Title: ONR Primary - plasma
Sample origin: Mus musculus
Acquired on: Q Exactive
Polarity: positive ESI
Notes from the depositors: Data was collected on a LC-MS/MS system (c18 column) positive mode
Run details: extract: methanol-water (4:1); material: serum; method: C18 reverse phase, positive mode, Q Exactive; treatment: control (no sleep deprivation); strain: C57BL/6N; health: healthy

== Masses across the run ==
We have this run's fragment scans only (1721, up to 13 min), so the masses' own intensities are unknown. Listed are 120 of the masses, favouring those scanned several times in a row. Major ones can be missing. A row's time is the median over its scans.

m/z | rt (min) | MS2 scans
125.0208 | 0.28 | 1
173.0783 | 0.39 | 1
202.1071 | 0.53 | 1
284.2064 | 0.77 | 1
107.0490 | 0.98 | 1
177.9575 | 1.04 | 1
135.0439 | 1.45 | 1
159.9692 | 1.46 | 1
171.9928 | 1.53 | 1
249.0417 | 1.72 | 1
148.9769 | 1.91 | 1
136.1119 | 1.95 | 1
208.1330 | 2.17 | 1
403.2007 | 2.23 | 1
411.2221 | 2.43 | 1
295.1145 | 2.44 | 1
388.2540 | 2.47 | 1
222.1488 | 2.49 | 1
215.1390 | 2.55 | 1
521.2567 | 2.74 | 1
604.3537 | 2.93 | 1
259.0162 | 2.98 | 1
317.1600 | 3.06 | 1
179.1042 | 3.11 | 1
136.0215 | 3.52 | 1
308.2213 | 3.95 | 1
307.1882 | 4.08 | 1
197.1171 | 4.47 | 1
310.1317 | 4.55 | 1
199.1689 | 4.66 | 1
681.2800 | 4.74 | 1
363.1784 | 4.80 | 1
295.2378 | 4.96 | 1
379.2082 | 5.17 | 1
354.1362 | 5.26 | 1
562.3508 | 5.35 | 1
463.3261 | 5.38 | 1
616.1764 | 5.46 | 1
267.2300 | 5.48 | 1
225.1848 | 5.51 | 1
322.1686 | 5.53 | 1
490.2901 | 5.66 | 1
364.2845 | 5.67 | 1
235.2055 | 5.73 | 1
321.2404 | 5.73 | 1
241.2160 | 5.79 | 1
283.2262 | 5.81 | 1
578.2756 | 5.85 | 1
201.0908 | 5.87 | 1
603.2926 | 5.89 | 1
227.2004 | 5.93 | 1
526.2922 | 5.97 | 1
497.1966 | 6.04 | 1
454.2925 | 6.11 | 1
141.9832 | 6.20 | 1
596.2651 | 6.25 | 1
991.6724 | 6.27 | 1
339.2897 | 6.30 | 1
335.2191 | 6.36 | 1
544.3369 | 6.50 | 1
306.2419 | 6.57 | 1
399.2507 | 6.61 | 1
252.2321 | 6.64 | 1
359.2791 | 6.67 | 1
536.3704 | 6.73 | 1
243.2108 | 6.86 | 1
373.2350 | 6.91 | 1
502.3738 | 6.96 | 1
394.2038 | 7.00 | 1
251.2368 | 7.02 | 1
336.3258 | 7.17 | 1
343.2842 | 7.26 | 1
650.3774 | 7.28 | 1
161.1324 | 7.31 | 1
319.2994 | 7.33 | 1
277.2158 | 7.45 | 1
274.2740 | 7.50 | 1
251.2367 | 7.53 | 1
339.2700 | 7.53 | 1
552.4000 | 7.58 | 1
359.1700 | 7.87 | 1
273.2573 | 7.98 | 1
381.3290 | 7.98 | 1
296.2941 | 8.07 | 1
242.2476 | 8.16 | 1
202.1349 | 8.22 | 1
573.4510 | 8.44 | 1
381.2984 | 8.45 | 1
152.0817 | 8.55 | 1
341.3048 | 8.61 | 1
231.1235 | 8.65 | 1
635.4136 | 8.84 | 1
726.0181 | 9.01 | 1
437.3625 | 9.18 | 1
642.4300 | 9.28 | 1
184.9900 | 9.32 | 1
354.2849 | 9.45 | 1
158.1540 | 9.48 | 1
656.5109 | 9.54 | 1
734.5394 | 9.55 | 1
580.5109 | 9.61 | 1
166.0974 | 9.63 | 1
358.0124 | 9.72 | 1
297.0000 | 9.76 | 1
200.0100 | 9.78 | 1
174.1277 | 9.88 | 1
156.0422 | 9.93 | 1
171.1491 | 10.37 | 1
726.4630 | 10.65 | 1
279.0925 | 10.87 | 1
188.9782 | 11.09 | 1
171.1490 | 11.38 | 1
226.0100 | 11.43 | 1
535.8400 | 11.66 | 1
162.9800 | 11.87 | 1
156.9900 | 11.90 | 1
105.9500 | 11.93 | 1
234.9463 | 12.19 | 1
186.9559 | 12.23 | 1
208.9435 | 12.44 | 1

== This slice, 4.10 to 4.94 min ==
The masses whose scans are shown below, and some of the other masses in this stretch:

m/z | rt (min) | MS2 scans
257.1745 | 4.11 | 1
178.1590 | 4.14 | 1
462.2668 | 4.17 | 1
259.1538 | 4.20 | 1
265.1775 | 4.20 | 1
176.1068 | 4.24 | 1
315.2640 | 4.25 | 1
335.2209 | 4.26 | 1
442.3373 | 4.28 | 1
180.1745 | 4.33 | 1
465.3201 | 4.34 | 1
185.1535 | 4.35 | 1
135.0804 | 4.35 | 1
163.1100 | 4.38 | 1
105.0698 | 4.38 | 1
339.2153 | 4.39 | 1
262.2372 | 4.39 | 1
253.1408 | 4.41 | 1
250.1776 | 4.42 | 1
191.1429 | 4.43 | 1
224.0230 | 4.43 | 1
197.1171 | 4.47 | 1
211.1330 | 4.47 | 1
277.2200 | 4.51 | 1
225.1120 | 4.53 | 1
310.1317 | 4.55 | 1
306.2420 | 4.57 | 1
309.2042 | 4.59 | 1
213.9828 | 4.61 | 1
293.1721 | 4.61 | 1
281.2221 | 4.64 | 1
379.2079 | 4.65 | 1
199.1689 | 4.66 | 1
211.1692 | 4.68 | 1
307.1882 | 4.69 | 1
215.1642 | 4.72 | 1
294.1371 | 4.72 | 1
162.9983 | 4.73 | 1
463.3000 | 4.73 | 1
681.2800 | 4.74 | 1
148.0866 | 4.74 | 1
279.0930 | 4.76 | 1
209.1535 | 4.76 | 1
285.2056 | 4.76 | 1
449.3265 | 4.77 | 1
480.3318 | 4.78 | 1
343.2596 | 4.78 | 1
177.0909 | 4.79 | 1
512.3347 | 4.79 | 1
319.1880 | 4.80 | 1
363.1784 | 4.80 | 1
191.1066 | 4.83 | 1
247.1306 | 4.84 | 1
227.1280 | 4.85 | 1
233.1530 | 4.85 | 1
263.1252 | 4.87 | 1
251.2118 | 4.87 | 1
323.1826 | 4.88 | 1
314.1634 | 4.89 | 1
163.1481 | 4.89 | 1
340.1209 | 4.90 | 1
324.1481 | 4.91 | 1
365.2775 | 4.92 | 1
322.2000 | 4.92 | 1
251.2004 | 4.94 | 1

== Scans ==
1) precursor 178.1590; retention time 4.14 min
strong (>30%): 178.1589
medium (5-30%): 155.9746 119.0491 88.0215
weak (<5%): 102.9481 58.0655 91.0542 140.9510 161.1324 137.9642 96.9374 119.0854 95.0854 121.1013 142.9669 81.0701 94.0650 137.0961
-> Best ion formula, uncertain: C12H20N+. Another ion of the same compound would help confirm this.

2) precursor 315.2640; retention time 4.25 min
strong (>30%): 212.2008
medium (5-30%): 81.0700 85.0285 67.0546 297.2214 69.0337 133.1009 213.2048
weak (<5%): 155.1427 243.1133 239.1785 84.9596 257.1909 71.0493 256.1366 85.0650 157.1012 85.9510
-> Likely formula C17H34N2O3 ([M+H]+, ion C17H35N2O3+).
Assigned peaks: 67.0546 C5H7+; 69.0337 C4H5O+; 71.0493 C4H7O+; 81.0700 C6H9+; 85.0285 C4H5O2+; 133.1009 C10H13+; 155.1427 C10H19O+; 212.2008 C13H26NO+
Chance of each structure: 2-[3-(decanoylamino)propyl-dimethylazaniumyl]acetate, CCCCCCCCCC(=O)NCCC[N+](C)(C)CC(=O)[O-] as [M+H]+ 0.29; carboxymethyl-[3-(decanoylamino)propyl]-dimethylazanium, CCCCCCCCCC(=O)NCCC[N+](C)(C)CC(=O)O as [M]+ 0.14; other 0.57

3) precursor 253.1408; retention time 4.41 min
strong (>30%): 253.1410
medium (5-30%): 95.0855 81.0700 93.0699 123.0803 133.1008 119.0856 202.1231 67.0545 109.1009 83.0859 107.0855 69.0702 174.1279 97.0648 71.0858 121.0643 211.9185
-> Ion formula C12H22NaO4+; adduct and structure open. Another ion of the same compound would help confirm this.
Assigned peaks: 67.0545 C5H7+; 69.0702 C5H9+; 71.0858 C5H11+; 81.0700 C6H9+; 83.0859 C6H11+; 93.0699 C7H9+; 95.0855 C7H11+; 97.0648 C6H9O+; 107.0855 C8H11+; 109.1009 C8H13+; 119.0856 C9H11+; 121.0643 C8H9O+; 123.0803 C8H11O+; 133.1008 C10H13+; 253.1410 C12H22NaO4+ precursor

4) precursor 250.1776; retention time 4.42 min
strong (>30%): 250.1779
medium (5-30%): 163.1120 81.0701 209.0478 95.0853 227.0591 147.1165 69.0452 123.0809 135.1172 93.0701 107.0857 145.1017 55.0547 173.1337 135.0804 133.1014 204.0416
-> Ion formula C13H25NNaO2+; adduct and structure open. Another ion of the same compound would help confirm this.
Assigned peaks: 55.0547 C4H7+; 81.0701 C6H9+; 93.0701 C7H9+; 95.0853 C7H11+; 107.0857 C8H11+; 123.0809 C8H11O+; 133.1014 C10H13+; 135.0804 C9H11O+; 135.1172 C10H15+; 145.1017 C11H13+; 147.1165 C11H15+; 163.1120 C11H15O+; 250.1779 C13H25NNaO2+ precursor

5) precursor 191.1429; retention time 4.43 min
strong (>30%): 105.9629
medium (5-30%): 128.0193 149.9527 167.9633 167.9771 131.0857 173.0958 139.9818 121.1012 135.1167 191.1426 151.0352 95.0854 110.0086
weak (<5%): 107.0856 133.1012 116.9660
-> Best ion formula, uncertain: C13H19O+. Much of the strong signal is not assigned to this ion.

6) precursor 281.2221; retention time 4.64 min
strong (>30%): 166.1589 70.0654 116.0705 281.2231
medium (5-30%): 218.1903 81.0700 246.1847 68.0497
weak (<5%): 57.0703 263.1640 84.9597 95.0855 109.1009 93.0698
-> Best ion formula, uncertain: C16H29N2O2+. Class: Carboxylic acids and derivatives.
Assigned peaks: 57.0703 C4H9+; 68.0497 C4H6N+; 70.0654 C4H8N+; 81.0700 C6H9+; 116.0705 C5H10NO2+; 166.1589 C11H20N+; 218.1903 C15H24N+ (loss of CH5NO2); 246.1847 C16H24NO+ (loss of H2O + NH3); 281.2231 C16H29N2O2+ precursor

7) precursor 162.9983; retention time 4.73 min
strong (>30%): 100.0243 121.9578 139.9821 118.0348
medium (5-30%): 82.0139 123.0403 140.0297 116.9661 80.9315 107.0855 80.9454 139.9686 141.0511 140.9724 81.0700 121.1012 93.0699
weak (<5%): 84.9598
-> Unassigned.

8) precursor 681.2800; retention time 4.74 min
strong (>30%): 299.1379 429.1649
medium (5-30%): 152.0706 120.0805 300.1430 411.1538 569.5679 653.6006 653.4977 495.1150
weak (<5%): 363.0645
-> Ranked ion formulas (unconfirmed): C39H41N2O9+ 0.23. Low-mass fragments fit 152.0706 C8H10NO2+, 120.0805 C8H10N+.

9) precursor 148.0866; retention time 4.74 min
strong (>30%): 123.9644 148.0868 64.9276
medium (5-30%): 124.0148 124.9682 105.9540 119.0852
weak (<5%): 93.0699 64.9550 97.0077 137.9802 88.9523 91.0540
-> Best ion formula, uncertain: C8H10N3+. This spectrum alone may not be enough to confirm it. Much of the strong signal is not assigned to this ion.

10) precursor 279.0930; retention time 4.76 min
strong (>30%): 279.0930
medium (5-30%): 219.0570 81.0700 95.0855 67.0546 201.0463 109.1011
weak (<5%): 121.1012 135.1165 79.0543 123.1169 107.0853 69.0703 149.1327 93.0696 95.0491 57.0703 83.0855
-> Ion formula C18H16OP+; adduct and structure open.

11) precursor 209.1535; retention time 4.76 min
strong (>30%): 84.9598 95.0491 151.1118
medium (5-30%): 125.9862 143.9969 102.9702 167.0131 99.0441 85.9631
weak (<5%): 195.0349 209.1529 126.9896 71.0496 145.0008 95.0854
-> Ion formula C13H21O2+; adduct and structure open. This scan alone may not settle the call. Much of the strong signal is not assigned to this ion.

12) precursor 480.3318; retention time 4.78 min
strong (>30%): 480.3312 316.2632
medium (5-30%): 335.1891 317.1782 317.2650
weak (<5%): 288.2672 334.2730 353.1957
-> Best ion formula, uncertain: C27H46NO6+. This scan alone may not settle the call.
Assigned peaks: 316.2632 C21H34NO+; 334.2730 C21H36NO2+; 480.3312 C27H46NO6+ precursor

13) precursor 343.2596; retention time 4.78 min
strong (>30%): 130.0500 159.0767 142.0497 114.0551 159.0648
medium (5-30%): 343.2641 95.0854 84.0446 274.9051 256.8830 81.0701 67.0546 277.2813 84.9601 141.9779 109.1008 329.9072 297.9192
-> Low-mass fragments fit 159.0767 C6H11N2O3+, 142.0497 C6H8NO3+, 130.0500 C5H8NO3+, 114.0551 C5H8NO2+, 109.1008 C8H13+, 95.0854 C7H11+, 84.0446 C4H6NO+, 81.0701 C6H9+, 67.0546 C5H7+.

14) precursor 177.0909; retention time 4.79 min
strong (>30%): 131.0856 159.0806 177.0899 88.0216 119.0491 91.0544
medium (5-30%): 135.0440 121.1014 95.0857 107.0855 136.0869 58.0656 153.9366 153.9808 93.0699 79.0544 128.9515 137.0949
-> Likely formula C11H12O2 ([M+H]+, ion C11H13O2+).
Assigned peaks: 79.0544 C6H7+ (loss of C5H6O2); 91.0544 C7H7+ (loss of C4H6O2); 93.0699 C7H9+ (loss of C4H4O2); 95.0857 C7H11+ (loss of C4H2O2); 107.0855 C8H11+ (loss of C3H2O2); 119.0491 C8H7O+ (loss of C3H6O); 121.1014 C9H13+ (loss of C2O2); 131.0856 C10H11+ (loss of CH2O2); 135.0440 C8H7O2+ (loss of C3H6); 159.0806 C11H11O+ (loss of H2O); 177.0899 C11H13O2+ precursor

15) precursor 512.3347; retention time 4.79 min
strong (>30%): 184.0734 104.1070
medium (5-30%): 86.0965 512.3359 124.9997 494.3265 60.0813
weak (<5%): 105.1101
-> Tentatively the lipid LPC 16:0;O (C24H50NO8P, [M+H]+).
Assigned peaks: 60.0813 C3H10N+; 86.0965 C5H12N+; 104.1070 C5H14NO+; 124.9997 C2H6O4P+; 184.0734 C5H15NO4P+; 512.3359 C24H51NO8P+ precursor

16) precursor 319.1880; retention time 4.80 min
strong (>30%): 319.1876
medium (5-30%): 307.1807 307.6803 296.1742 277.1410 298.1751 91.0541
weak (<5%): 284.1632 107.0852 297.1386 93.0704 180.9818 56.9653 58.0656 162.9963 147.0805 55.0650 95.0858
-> Mass differences fit C3H6 to 277.1410. Low-mass fragments fit 107.0852 C8H11+, 95.0858 C7H11+, 93.0704 C7H9+, 91.0541 C7H7+, 58.0656 C3H8N+.

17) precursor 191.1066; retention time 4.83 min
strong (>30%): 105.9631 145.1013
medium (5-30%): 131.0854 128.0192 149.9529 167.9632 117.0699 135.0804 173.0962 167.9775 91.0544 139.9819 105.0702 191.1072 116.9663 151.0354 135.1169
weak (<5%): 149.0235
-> Ion formula C12H15O2+; adduct and structure open. Much of the strong signal is not assigned to this ion.

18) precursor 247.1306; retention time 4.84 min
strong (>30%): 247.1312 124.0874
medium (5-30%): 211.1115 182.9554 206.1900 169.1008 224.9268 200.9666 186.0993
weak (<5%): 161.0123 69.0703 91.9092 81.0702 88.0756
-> Ion formula C13H20NaO3+; adduct and structure open. Another ion of the same compound would help confirm this.

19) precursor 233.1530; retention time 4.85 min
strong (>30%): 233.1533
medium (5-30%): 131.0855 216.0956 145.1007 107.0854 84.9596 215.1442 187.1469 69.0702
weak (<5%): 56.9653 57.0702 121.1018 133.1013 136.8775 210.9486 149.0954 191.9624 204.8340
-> Ion formula C15H21O2+; adduct and structure open.
Assigned peaks: 57.0702 C4H9+; 69.0702 C5H9+; 107.0854 C8H11+; 121.1018 C9H13+; 131.0855 C10H11+; 133.1013 C10H13+; 145.1007 C11H13+ (loss of C4H8O2); 149.0954 C10H13O+ (loss of C5H8O); 233.1533 C15H21O2+ precursor
Chance of each structure for C15H20O2 [M+H]+: Isovelleral, CC1(C)CC2C=C(C=O)C3(C=O)CC3(C)C2C1 0.32; CC1=CC2CC(C)(C)C(=O)C2C2(C)CC(=O)C12 0.03; other 0.65

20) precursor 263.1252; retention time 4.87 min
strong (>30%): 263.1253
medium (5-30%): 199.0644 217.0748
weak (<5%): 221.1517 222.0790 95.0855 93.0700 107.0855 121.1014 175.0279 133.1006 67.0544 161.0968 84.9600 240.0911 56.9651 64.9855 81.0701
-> Ion formula C13H20NaO4+; adduct and structure open. Another ion of the same compound would help confirm this.

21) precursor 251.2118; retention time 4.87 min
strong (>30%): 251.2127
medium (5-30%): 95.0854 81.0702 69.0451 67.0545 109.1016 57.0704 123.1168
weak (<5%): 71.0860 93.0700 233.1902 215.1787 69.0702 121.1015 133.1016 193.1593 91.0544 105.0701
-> Ranked ion formulas (unconfirmed): C15H27N2O+ 0.62. The first would be C15H26N2O as [M+H]+. Assuming C15H27N2O+: assigned product ions: 193.1593 C13H21O+, 133.1016 C10H13+, 123.1168 C9H15+, 121.1015 C9H13+, 109.1016 C8H13+, 105.0701 C8H9+, 95.0854 C7H11+, 93.0700 C7H9+, 91.0544 C7H7+, 81.0702 C6H9+, 71.0860 C5H11+, 69.0702 C5H9+, 69.0451 C3H5N2+, 67.0545 C5H7+, 57.0704 C4H9+.

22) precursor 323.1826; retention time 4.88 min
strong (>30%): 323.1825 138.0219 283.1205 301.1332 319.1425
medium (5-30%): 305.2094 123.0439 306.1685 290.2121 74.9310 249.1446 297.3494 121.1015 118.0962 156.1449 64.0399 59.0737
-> Best ion formula, uncertain: C16H28NaO5+. Another ion of the same compound would help confirm this.

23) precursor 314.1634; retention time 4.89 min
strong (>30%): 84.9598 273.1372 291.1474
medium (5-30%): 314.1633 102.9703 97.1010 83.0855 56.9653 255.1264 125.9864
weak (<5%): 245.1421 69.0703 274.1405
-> Low-mass fragments fit 97.1010 C7H13+, 83.0855 C6H11+.

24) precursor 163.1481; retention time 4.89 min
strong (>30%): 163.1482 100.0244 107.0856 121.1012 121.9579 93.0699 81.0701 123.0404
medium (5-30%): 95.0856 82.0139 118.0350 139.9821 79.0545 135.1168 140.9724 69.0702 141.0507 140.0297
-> Ion formula C12H19+; adduct and structure open. Possibly formed in the source.

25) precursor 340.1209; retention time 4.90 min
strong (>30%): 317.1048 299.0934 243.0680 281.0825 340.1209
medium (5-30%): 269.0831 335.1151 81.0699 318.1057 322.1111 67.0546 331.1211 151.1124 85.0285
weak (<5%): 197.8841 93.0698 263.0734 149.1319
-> Low-mass fragments fit 85.0285 C4H5O2+, 81.0699 C6H9+, 67.0546 C5H7+.

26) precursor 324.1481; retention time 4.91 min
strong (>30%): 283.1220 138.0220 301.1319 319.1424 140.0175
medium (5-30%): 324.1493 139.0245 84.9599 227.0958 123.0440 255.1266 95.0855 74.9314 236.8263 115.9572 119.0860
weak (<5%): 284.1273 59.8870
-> Low-mass fragments fit 123.0440 C7H7O2+, 119.0860 C9H11+, 95.0855 C7H11+.

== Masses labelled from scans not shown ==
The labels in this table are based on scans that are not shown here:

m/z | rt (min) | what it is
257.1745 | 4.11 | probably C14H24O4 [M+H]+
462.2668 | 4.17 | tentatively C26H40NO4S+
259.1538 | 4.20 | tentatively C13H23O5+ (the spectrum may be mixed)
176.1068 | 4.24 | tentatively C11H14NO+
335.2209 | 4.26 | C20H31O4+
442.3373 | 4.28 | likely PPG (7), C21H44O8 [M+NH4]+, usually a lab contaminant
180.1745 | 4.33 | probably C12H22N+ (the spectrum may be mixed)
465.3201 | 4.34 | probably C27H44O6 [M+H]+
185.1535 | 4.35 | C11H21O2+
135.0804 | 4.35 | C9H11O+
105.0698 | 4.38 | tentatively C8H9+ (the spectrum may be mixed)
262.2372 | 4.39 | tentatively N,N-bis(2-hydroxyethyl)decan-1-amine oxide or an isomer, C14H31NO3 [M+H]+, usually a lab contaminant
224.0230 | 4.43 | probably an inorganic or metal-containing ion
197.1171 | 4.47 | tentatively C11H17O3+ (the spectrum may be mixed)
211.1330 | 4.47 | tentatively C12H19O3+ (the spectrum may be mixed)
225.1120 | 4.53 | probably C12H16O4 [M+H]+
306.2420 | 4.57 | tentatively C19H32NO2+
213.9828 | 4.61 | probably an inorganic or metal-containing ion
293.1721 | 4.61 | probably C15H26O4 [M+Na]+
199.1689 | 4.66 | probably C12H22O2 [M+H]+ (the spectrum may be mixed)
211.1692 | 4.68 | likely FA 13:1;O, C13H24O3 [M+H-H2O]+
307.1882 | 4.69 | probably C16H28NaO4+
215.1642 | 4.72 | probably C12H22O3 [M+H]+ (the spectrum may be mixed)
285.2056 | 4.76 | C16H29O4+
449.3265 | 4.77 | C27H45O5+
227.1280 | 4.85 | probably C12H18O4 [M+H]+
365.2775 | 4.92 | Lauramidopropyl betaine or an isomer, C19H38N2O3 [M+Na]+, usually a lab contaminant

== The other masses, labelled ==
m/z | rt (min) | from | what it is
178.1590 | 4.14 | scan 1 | tentatively C12H20N+
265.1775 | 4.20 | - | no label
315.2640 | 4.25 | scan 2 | probably C17H34N2O3 [M+H]+
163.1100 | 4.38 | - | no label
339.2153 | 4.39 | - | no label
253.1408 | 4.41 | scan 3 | probably C12H22NaO4+
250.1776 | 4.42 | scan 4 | probably C13H25NNaO2+
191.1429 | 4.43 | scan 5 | tentatively C13H19O+ (the spectrum may be mixed)
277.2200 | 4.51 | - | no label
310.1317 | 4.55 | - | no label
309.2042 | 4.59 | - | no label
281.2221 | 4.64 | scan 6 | tentatively C16H29N2O2+
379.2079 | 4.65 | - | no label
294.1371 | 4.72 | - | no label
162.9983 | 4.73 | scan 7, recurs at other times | no label (perhaps background, or a peak's tail)
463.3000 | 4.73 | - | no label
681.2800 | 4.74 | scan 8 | no label
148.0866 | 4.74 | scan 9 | tentatively C8H10N3+ (the spectrum may be mixed)
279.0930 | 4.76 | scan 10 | probably C18H16OP+
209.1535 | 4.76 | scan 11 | probably C13H21O2+ (the spectrum may be mixed)
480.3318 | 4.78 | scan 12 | tentatively C27H46NO6+
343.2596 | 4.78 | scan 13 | no label
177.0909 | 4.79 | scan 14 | probably C11H12O2 [M+H]+
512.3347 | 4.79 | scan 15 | tentatively LPC 16:0;O, C24H50NO8P [M+H]+
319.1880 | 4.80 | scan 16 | no label
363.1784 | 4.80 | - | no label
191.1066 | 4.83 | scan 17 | probably C12H15O2+ (the spectrum may be mixed)
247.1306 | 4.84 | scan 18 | probably C13H20NaO3+
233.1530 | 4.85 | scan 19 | C15H21O2+
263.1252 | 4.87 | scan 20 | probably C13H20NaO4+
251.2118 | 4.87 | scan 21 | no label
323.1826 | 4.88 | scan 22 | tentatively C16H28NaO5+
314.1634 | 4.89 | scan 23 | no label
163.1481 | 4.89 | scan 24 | probably C12H19+
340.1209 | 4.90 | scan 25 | no label
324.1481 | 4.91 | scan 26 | no label
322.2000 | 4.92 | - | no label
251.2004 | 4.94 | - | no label